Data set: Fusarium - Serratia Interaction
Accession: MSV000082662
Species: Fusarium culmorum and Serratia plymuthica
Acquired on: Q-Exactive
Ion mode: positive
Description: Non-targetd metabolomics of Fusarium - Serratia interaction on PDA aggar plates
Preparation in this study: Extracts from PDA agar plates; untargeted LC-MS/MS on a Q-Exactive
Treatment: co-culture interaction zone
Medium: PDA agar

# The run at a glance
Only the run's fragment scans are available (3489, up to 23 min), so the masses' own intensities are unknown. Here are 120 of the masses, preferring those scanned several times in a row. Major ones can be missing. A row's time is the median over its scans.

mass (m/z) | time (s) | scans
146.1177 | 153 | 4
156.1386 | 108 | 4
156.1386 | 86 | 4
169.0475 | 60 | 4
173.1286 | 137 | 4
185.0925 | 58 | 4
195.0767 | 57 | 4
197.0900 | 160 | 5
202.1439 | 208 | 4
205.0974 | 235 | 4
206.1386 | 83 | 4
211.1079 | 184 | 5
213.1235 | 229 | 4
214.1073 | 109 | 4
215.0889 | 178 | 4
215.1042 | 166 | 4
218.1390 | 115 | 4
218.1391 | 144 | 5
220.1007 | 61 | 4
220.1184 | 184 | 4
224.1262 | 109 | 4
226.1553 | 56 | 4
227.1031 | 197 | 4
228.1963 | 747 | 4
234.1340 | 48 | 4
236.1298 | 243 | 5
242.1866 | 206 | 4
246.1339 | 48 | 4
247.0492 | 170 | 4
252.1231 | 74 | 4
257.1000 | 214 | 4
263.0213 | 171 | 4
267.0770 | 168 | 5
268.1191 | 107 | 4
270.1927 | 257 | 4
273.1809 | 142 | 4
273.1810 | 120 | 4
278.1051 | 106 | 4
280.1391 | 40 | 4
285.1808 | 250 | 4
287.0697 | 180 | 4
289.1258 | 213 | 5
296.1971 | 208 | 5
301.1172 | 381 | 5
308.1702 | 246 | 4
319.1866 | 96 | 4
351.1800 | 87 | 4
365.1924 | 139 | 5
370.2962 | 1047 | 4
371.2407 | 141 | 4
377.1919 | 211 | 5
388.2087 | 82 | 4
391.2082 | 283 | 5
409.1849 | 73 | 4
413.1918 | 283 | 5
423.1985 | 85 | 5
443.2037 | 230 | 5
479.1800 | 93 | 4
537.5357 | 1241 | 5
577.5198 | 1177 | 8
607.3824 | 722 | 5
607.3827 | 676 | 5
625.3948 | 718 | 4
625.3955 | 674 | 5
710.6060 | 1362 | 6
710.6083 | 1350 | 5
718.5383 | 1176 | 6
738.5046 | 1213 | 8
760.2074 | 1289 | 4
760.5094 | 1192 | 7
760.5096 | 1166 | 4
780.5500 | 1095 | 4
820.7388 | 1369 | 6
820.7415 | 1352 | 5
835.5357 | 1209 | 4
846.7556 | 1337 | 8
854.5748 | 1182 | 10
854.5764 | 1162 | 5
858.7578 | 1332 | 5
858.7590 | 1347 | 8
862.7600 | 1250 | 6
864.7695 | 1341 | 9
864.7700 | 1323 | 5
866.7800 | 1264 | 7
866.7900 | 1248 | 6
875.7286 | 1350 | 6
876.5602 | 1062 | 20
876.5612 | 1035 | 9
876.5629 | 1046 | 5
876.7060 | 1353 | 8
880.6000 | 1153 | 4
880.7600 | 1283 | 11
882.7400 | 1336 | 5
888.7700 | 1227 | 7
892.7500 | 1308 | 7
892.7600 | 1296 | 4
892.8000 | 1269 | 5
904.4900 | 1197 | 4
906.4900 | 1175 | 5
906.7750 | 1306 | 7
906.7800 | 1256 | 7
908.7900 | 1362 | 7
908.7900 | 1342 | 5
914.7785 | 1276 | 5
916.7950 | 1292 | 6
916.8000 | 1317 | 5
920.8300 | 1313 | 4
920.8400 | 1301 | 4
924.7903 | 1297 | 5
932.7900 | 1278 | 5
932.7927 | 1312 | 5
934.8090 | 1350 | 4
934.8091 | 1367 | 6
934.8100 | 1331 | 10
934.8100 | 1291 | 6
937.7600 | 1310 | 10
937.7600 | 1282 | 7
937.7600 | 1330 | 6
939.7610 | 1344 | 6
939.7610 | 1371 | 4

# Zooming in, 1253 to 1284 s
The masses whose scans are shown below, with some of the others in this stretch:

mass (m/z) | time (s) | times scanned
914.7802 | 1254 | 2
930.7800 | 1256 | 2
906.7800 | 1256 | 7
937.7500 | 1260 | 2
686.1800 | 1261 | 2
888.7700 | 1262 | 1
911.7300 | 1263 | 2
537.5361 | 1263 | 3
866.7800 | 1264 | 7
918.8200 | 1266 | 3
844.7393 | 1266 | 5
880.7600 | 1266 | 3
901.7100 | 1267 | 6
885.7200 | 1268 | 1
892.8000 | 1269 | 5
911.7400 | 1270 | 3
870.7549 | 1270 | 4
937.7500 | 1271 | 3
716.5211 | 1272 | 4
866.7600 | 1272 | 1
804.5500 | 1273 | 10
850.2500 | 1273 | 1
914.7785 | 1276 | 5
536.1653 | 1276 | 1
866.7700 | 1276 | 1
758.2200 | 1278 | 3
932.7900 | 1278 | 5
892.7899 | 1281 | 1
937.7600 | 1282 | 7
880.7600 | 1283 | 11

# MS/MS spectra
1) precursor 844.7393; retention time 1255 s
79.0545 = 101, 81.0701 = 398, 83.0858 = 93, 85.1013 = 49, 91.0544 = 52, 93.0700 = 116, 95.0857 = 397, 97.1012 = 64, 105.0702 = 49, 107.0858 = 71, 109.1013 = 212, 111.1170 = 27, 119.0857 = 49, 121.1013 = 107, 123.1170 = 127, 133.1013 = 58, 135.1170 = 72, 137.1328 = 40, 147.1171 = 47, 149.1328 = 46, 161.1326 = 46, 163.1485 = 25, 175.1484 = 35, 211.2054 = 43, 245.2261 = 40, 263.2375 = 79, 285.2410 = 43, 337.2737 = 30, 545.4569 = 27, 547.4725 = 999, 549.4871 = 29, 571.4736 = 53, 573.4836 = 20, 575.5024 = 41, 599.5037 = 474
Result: Level 3: TG 50:4 | C53H94O6 | [M+NH4]+.
Peak formulas, by exact mass:
79.0545 C6H7+
81.0701 C6H9+
83.0858 C6H11+
85.1013 C6H13+
91.0544 C7H7+
93.0700 C7H9+
95.0857 C7H11+
97.1012 C7H13+
105.0702 C8H9+
107.0858 C8H11+
109.1013 C8H13+
119.0857 C9H11+
121.1013 C9H13+
123.1170 C9H15+
133.1013 C10H13+
135.1170 C10H15+
137.1328 C10H17+
147.1171 C11H15+
149.1328 C11H17+
161.1326 C12H17+
211.2054 C14H27O+
245.2261 C18H29+
263.2375 C18H31O+
285.2410 C17H33O3+
547.4725 C35H63O4+
571.4736 C37H63O4+
575.5024 C37H67O4+
599.5037 C39H67O4+

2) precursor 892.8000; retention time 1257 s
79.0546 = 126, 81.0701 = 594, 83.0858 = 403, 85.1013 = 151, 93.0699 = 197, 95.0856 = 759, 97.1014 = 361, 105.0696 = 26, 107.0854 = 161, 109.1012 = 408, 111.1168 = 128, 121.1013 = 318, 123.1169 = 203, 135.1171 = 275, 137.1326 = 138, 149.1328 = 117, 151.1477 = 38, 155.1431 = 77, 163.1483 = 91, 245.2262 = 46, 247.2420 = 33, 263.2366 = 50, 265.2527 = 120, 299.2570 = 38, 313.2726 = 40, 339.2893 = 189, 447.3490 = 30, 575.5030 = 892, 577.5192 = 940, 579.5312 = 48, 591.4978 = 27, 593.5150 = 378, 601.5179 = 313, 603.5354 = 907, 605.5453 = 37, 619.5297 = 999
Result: Best ion formula, uncertain: C55H106NO7+.
Peak formulas, by exact mass:
79.0546 C6H7+
81.0701 C6H9+
83.0858 C6H11+
85.1013 C6H13+
93.0699 C7H9+
95.0856 C7H11+
97.1014 C7H13+
107.0854 C8H11+
109.1012 C8H13+
111.1168 C8H15+
121.1013 C9H13+
123.1169 C9H15+
135.1171 C10H15+
137.1326 C10H17+
149.1328 C11H17+
155.1431 C10H19O+
163.1483 C12H19+
245.2262 C18H29+
263.2366 C18H31O+
265.2527 C18H33O+
339.2893 C21H39O3+
575.5030 C37H67O4+
577.5192 C37H69O4+
579.5312 C37H71O4+
593.5150 C37H69O5+
603.5354 C39H71O4+
619.5297 C39H71O5+

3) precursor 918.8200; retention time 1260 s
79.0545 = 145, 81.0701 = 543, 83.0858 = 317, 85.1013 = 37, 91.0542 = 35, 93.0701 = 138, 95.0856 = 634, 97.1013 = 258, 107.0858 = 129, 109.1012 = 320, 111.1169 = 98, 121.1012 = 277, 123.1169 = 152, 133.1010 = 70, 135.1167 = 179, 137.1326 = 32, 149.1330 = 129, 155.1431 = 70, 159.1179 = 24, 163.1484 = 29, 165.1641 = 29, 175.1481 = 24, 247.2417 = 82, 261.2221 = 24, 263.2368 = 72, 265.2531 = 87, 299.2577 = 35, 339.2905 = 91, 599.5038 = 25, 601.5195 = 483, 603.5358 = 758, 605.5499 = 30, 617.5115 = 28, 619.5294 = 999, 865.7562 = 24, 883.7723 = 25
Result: Best ion formula, uncertain: C57H108NO7+.
Peak formulas, by exact mass:
79.0545 C6H7+
81.0701 C6H9+
83.0858 C6H11+
93.0701 C7H9+
95.0856 C7H11+
97.1013 C7H13+
107.0858 C8H11+
109.1012 C8H13+
111.1169 C8H15+
121.1012 C9H13+
123.1169 C9H15+
133.1010 C10H13+
135.1167 C10H15+
149.1330 C11H17+
155.1431 C10H19O+
247.2417 C18H31+
263.2368 C18H31O+
265.2531 C18H33O+
339.2905 C21H39O3+
601.5195 C39H69O4+
603.5358 C39H71O4+
619.5294 C39H71O5+

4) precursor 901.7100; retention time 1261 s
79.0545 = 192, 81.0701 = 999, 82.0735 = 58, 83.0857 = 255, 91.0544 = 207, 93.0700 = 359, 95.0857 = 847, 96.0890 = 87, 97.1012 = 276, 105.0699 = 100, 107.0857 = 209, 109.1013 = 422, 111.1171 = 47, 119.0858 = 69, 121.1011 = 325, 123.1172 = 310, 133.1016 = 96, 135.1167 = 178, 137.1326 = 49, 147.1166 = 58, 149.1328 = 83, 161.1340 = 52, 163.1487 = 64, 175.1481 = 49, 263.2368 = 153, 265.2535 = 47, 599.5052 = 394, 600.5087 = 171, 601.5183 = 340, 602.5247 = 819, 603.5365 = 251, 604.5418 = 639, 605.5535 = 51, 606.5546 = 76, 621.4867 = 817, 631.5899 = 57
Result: Low-mass fragments fit 163.1487 C12H19+, 149.1328 C11H17+, 147.1166 C11H15+, 135.1167 C10H15+, 133.1016 C10H13+, 123.1172 C9H15+, 121.1011 C9H13+, 119.0858 C9H11+, 109.1013 C8H13+, 107.0857 C8H11+, 105.0699 C8H9+, 97.1012 C7H13+, 95.0857 C7H11+, 93.0700 C7H9+, 91.0544 C7H7+, 83.0857 C6H11+, 81.0701 C6H9+, 79.0545 C6H7+. Commonly read as 91.0544 (benzyl or tropylium), though other structures fit. No confident formula. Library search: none.

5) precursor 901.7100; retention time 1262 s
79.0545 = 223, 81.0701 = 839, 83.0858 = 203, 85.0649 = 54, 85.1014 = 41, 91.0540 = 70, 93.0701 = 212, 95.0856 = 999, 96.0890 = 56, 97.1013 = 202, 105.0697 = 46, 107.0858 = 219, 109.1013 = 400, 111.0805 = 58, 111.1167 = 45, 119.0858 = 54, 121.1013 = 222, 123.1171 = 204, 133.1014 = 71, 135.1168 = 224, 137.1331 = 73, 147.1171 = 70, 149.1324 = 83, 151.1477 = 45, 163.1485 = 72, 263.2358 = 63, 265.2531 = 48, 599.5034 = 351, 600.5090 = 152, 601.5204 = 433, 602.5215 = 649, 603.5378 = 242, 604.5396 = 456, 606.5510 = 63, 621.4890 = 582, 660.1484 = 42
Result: Low-mass fragments fit 163.1485 C12H19+, 149.1324 C11H17+, 147.1171 C11H15+, 137.1331 C10H17+, 135.1168 C10H15+, 133.1014 C10H13+, 123.1171 C9H15+, 121.1013 C9H13+, 119.0858 C9H11+, 109.1013 C8H13+, 107.0858 C8H11+, 97.1013 C7H13+, 95.0856 C7H11+, 93.0701 C7H9+, 91.0540 C7H7+, 83.0858 C6H11+, 81.0701 C6H9+, 79.0545 C6H7+. No confident formula. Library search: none.

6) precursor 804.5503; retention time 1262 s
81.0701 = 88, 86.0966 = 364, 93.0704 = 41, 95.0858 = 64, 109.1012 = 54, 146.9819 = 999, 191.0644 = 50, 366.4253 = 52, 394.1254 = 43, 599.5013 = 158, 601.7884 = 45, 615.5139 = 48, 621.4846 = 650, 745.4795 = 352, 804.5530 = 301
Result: Tentatively the lipid PC 36:4 (C44H80NO8P, [M+Na]+). (p = 0.58).
Peak formulas, by exact mass:
81.0701 C6H9+
86.0966 C5H12N+
93.0704 C7H9+
95.0858 C7H11+
109.1012 C8H13+
146.9819 C2H5NaO4P+
745.4795 C41H71NaO8P+ (loss of C3H9N)
804.5530 precursor

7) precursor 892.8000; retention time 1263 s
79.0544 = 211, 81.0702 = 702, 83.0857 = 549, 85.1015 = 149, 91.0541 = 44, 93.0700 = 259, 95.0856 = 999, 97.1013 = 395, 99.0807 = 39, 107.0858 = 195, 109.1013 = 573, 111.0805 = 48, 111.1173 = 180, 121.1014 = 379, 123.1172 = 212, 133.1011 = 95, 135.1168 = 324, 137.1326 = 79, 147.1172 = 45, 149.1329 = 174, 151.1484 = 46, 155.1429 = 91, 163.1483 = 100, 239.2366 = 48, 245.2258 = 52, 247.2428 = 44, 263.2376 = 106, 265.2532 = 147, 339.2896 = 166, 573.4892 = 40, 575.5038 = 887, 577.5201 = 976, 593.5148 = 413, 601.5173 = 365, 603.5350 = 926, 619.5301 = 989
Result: Best ion formula, uncertain: C55H106NO7+.
Peak formulas, by exact mass:
79.0544 C6H7+
81.0702 C6H9+
83.0857 C6H11+
85.1015 C6H13+
91.0541 C7H7+
93.0700 C7H9+
95.0856 C7H11+
97.1013 C7H13+
107.0858 C8H11+
109.1013 C8H13+
111.0805 C7H11O+
111.1173 C8H15+
121.1014 C9H13+
123.1172 C9H15+
133.1011 C10H13+
135.1168 C10H15+
137.1326 C10H17+
147.1172 C11H15+
149.1329 C11H17+
151.1484 C11H19+
155.1429 C10H19O+
163.1483 C12H19+
239.2366 C16H31O+
245.2258 C18H29+
247.2428 C18H31+
263.2376 C18H31O+
265.2532 C18H33O+
339.2896 C21H39O3+
575.5038 C37H67O4+
577.5201 C37H69O4+
593.5148 C37H69O5+
603.5350 C39H71O4+
619.5301 C39H71O5+

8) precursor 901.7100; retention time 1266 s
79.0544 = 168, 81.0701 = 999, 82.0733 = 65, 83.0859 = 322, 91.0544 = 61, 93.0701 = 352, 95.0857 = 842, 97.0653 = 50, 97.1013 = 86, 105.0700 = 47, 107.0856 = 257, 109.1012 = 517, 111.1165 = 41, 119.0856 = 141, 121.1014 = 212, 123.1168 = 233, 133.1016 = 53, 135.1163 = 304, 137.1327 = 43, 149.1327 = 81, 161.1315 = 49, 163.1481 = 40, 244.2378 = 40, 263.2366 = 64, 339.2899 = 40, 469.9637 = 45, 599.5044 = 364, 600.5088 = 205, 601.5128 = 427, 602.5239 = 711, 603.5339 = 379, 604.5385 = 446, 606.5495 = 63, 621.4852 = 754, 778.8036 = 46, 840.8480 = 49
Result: Low-mass fragments fit 149.1327 C11H17+, 133.1016 C10H13+, 123.1168 C9H15+, 121.1014 C9H13+, 119.0856 C9H11+, 109.1012 C8H13+, 107.0856 C8H11+, 97.1013 C7H13+, 95.0857 C7H11+, 93.0701 C7H9+, 91.0544 C7H7+, 83.0859 C6H11+, 81.0701 C6H9+, 79.0544 C6H7+. No confident formula. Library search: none.

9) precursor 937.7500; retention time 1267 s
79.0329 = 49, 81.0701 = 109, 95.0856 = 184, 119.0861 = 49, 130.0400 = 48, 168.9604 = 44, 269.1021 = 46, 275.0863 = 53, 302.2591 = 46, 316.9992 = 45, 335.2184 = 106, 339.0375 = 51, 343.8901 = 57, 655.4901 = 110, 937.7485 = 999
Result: Best ion formula, uncertain: C57H102NaO8+.
Peak formulas, by exact mass:
81.0701 C6H9+
95.0856 C7H11+
119.0861 C9H11+
130.0400 C7H7NaO+•
269.1021 C13H17O6+
335.2184 C18H32NaO4+
937.7485 precursor

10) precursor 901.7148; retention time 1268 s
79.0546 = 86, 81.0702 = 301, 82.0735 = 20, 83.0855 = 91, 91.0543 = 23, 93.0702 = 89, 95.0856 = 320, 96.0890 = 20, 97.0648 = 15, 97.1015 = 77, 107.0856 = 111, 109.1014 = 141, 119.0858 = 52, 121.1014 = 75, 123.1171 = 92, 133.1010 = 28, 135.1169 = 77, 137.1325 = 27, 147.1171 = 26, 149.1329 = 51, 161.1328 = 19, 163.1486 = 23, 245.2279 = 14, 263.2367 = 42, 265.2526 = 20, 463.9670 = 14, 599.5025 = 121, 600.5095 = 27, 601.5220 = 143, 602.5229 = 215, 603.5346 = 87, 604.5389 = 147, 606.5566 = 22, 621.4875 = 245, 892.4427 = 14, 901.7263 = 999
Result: Low-mass fragments fit 163.1486 C12H19+, 161.1328 C12H17+, 149.1329 C11H17+, 147.1171 C11H15+, 137.1325 C10H17+, 135.1169 C10H15+, 133.1010 C10H13+, 123.1171 C9H15+, 121.1014 C9H13+, 119.0858 C9H11+, 109.1014 C8H13+, 107.0856 C8H11+, 97.1015 C7H13+, 95.0856 C7H11+, 93.0702 C7H9+, 91.0543 C7H7+, 83.0855 C6H11+, 81.0702 C6H9+, 79.0546 C6H7+. No confident formula. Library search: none.

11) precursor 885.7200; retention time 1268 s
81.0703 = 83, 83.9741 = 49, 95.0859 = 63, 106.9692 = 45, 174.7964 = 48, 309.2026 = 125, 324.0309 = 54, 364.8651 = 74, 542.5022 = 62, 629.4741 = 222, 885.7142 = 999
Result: C53H98NaO8+; most likely C53H98O8 as [M+Na]+. No structure assigned. (p = 0.86). Class: Glycerolipids. This ion alone may not settle the call.
Peak formulas, by exact mass:
81.0703 C6H9+
95.0859 C7H11+
309.2026 C16H30NaO4+
629.4741 C37H66NaO6+
885.7142 precursor

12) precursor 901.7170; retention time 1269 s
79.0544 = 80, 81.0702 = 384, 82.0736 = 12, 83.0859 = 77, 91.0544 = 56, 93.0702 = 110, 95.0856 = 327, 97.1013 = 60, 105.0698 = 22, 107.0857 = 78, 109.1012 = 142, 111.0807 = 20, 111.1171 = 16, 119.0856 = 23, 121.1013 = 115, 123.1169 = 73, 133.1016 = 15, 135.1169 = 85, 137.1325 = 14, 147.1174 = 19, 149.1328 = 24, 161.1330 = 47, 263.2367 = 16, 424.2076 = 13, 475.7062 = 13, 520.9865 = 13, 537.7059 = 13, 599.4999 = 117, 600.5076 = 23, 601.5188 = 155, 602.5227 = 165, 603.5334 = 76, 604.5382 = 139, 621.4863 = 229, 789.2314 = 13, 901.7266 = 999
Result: Low-mass fragments fit 161.1330 C12H17+, 149.1328 C11H17+, 135.1169 C10H15+, 123.1169 C9H15+, 121.1013 C9H13+, 119.0856 C9H11+, 109.1012 C8H13+, 107.0857 C8H11+, 105.0698 C8H9+, 97.1013 C7H13+, 95.0856 C7H11+, 93.0702 C7H9+, 91.0544 C7H7+, 83.0859 C6H11+, 81.0702 C6H9+, 79.0544 C6H7+. No confident formula. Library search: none.

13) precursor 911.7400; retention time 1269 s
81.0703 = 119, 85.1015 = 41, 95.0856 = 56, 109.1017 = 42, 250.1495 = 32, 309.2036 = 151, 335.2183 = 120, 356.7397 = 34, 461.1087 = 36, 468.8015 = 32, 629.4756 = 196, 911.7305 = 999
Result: Low-mass fragments fit 109.1017 C8H13+, 95.0856 C7H11+, 85.1015 C6H13+, 81.0703 C6H9+. No confident formula. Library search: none.

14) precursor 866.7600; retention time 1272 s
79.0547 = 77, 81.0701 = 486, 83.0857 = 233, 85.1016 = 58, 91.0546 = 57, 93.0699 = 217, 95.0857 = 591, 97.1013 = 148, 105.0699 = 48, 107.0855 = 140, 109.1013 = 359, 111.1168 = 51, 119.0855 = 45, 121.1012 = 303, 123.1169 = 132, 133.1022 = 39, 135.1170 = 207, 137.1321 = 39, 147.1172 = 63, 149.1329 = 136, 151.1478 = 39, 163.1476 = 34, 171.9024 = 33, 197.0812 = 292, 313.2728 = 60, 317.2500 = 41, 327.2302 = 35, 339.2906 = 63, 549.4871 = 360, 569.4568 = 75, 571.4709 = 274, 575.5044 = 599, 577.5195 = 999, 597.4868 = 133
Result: Low-mass fragments fit 149.1329 C11H17+, 147.1172 C11H15+, 135.1170 C10H15+, 123.1169 C9H15+, 121.1012 C9H13+, 111.1168 C8H15+, 109.1013 C8H13+, 107.0855 C8H11+, 97.1013 C7H13+, 95.0857 C7H11+, 93.0699 C7H9+, 91.0546 C7H7+, 85.1016 C6H13+, 83.0857 C6H11+, 81.0701 C6H9+, 79.0547 C6H7+. No confident formula. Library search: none.

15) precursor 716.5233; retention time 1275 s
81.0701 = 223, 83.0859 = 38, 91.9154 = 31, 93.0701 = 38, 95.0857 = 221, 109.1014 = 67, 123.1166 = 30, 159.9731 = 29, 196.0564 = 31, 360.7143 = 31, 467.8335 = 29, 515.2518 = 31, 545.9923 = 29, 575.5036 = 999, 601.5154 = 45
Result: PE 34:2, C39H74NO8P, [M+H]+; phosphatidylethanolamine by its class-specific fragments.
Peak formulas, by exact mass:
81.0701 C6H9+
95.0857 C7H11+
109.1014 C8H13+
575.5036 C37H67O4+

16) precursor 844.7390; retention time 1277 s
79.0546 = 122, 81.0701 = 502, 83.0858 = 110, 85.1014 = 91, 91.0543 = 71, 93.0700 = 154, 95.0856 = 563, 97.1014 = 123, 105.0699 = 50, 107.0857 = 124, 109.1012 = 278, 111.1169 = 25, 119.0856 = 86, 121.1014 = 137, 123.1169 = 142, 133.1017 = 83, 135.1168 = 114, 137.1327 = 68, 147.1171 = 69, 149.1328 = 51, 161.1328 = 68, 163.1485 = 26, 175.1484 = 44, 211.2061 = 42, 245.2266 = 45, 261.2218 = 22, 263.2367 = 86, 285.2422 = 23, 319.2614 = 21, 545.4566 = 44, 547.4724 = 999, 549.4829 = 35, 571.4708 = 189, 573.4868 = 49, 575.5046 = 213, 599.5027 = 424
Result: [M+NH4]+ of TG 50:4, C53H94O6 (rule-based lipid annotation).
Peak formulas, by exact mass:
79.0546 C6H7+
81.0701 C6H9+
83.0858 C6H11+
85.1014 C6H13+
91.0543 C7H7+
93.0700 C7H9+
95.0856 C7H11+
97.1014 C7H13+
105.0699 C8H9+
107.0857 C8H11+
109.1012 C8H13+
119.0856 C9H11+
121.1014 C9H13+
123.1169 C9H15+
133.1017 C10H13+
135.1168 C10H15+
137.1327 C10H17+
147.1171 C11H15+
149.1328 C11H17+
161.1328 C12H17+
175.1484 C13H19+
211.2061 C14H27O+
245.2266 C18H29+
263.2367 C18H31O+
545.4566 C35H61O4+
547.4724 C35H63O4+
571.4708 C37H63O4+
573.4868 C37H65O4+
575.5046 C37H67O4+
599.5027 C39H67O4+

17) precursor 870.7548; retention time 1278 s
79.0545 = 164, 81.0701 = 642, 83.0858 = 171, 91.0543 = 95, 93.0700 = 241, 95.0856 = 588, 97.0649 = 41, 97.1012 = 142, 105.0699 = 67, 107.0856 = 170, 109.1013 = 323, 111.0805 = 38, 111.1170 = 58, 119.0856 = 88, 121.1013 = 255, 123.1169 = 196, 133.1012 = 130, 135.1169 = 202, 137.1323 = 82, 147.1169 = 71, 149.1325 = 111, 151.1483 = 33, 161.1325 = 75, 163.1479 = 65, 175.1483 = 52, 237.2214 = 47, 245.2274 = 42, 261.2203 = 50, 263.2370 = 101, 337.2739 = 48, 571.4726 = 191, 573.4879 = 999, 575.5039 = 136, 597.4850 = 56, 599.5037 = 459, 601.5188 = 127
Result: Level 3: TG 52:5 | C55H96O6 | [M+NH4]+.
Peak formulas, by exact mass:
79.0545 C6H7+
81.0701 C6H9+
83.0858 C6H11+
91.0543 C7H7+
93.0700 C7H9+
95.0856 C7H11+
97.0649 C6H9O+
97.1012 C7H13+
105.0699 C8H9+
107.0856 C8H11+
109.1013 C8H13+
111.1170 C8H15+
119.0856 C9H11+
121.1013 C9H13+
123.1169 C9H15+
133.1012 C10H13+
135.1169 C10H15+
137.1323 C10H17+
147.1169 C11H15+
149.1325 C11H17+
161.1325 C12H17+
163.1479 C12H19+
175.1483 C13H19+
237.2214 C16H29O+
245.2274 C18H29+
261.2203 C18H29O+
263.2370 C18H31O+
337.2739 C21H37O3+
571.4726 C37H63O4+
573.4879 C37H65O4+
575.5039 C37H67O4+
597.4850 C39H65O4+
599.5037 C39H67O4+
601.5188 C39H69O4+

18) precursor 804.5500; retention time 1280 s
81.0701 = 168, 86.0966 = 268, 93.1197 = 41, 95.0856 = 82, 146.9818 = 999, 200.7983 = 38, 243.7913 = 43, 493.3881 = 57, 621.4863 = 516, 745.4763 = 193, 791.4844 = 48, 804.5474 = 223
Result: C44H80NNaO8P+; most likely C44H80NO8P as [M+Na]+. No structure assigned. (p = 0.96). Class: Glycerophospholipids.
Peak formulas, by exact mass:
81.0701 C6H9+
86.0966 C5H12N+
95.0856 C7H11+
146.9818 C2H5NaO4P+
745.4763 C41H71NaO8P+ (loss of C3H9N)
804.5474 precursor

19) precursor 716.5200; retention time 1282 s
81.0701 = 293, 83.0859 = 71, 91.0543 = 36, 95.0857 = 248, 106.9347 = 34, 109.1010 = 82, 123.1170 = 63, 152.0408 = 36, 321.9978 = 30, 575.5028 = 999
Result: PE 34:2, C39H74NO8P, [M+H]+; phosphatidylethanolamine by its class-specific fragments.
Peak formulas, by exact mass:
81.0701 C6H9+
83.0859 C6H11+
95.0857 C7H11+
109.1010 C8H13+
123.1170 C9H15+
575.5028 C37H67O4+

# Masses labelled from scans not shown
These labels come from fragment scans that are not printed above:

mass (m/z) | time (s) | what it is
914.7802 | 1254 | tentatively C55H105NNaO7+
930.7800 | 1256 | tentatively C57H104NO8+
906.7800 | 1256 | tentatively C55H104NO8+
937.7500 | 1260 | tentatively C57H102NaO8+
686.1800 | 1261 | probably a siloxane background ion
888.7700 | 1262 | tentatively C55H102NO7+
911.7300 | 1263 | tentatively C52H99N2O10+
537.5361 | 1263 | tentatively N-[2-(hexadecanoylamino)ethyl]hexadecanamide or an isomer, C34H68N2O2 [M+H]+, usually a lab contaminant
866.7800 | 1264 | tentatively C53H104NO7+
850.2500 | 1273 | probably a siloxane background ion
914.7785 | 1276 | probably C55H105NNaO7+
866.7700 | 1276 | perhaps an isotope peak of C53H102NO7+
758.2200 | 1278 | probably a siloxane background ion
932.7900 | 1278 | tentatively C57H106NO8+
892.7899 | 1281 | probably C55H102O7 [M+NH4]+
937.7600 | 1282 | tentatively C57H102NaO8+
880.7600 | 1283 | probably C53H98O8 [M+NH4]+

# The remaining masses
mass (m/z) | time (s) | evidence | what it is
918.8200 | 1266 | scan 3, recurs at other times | tentatively C57H108NO7+ (perhaps background, or a peak's tail)
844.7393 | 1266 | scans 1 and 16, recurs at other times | TG 50:4, C53H94O6 [M+NH4]+ (perhaps background, or a peak's tail)
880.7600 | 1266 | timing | probably [M+NH4]+ of the molecule that gives 885.7200 (C53H98O8)
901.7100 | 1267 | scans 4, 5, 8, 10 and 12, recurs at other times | unassigned (perhaps background, or a peak's tail)
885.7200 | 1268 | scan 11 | probably C53H98O8 [M+Na]+
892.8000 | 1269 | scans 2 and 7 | tentatively C55H106NO7+
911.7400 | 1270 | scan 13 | unassigned
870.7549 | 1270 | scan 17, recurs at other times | TG 52:5, C55H96O6 [M+NH4]+ (perhaps background, or a peak's tail)
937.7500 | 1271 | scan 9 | tentatively C57H102NaO8+
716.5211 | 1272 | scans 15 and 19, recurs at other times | PE 34:2, C39H74NO8P [M+H]+ (perhaps background, or a peak's tail)
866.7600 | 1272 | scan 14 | unassigned
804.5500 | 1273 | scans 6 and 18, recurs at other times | tentatively PC 36:4, C44H80NO8P [M+Na]+ (perhaps background, or a peak's tail)
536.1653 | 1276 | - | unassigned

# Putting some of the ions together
- At 1268 s, 2 masses probably come from one molecule, C53H98O8: 885.7200 [M+Na]+ and 880.7600 [M+NH4]+.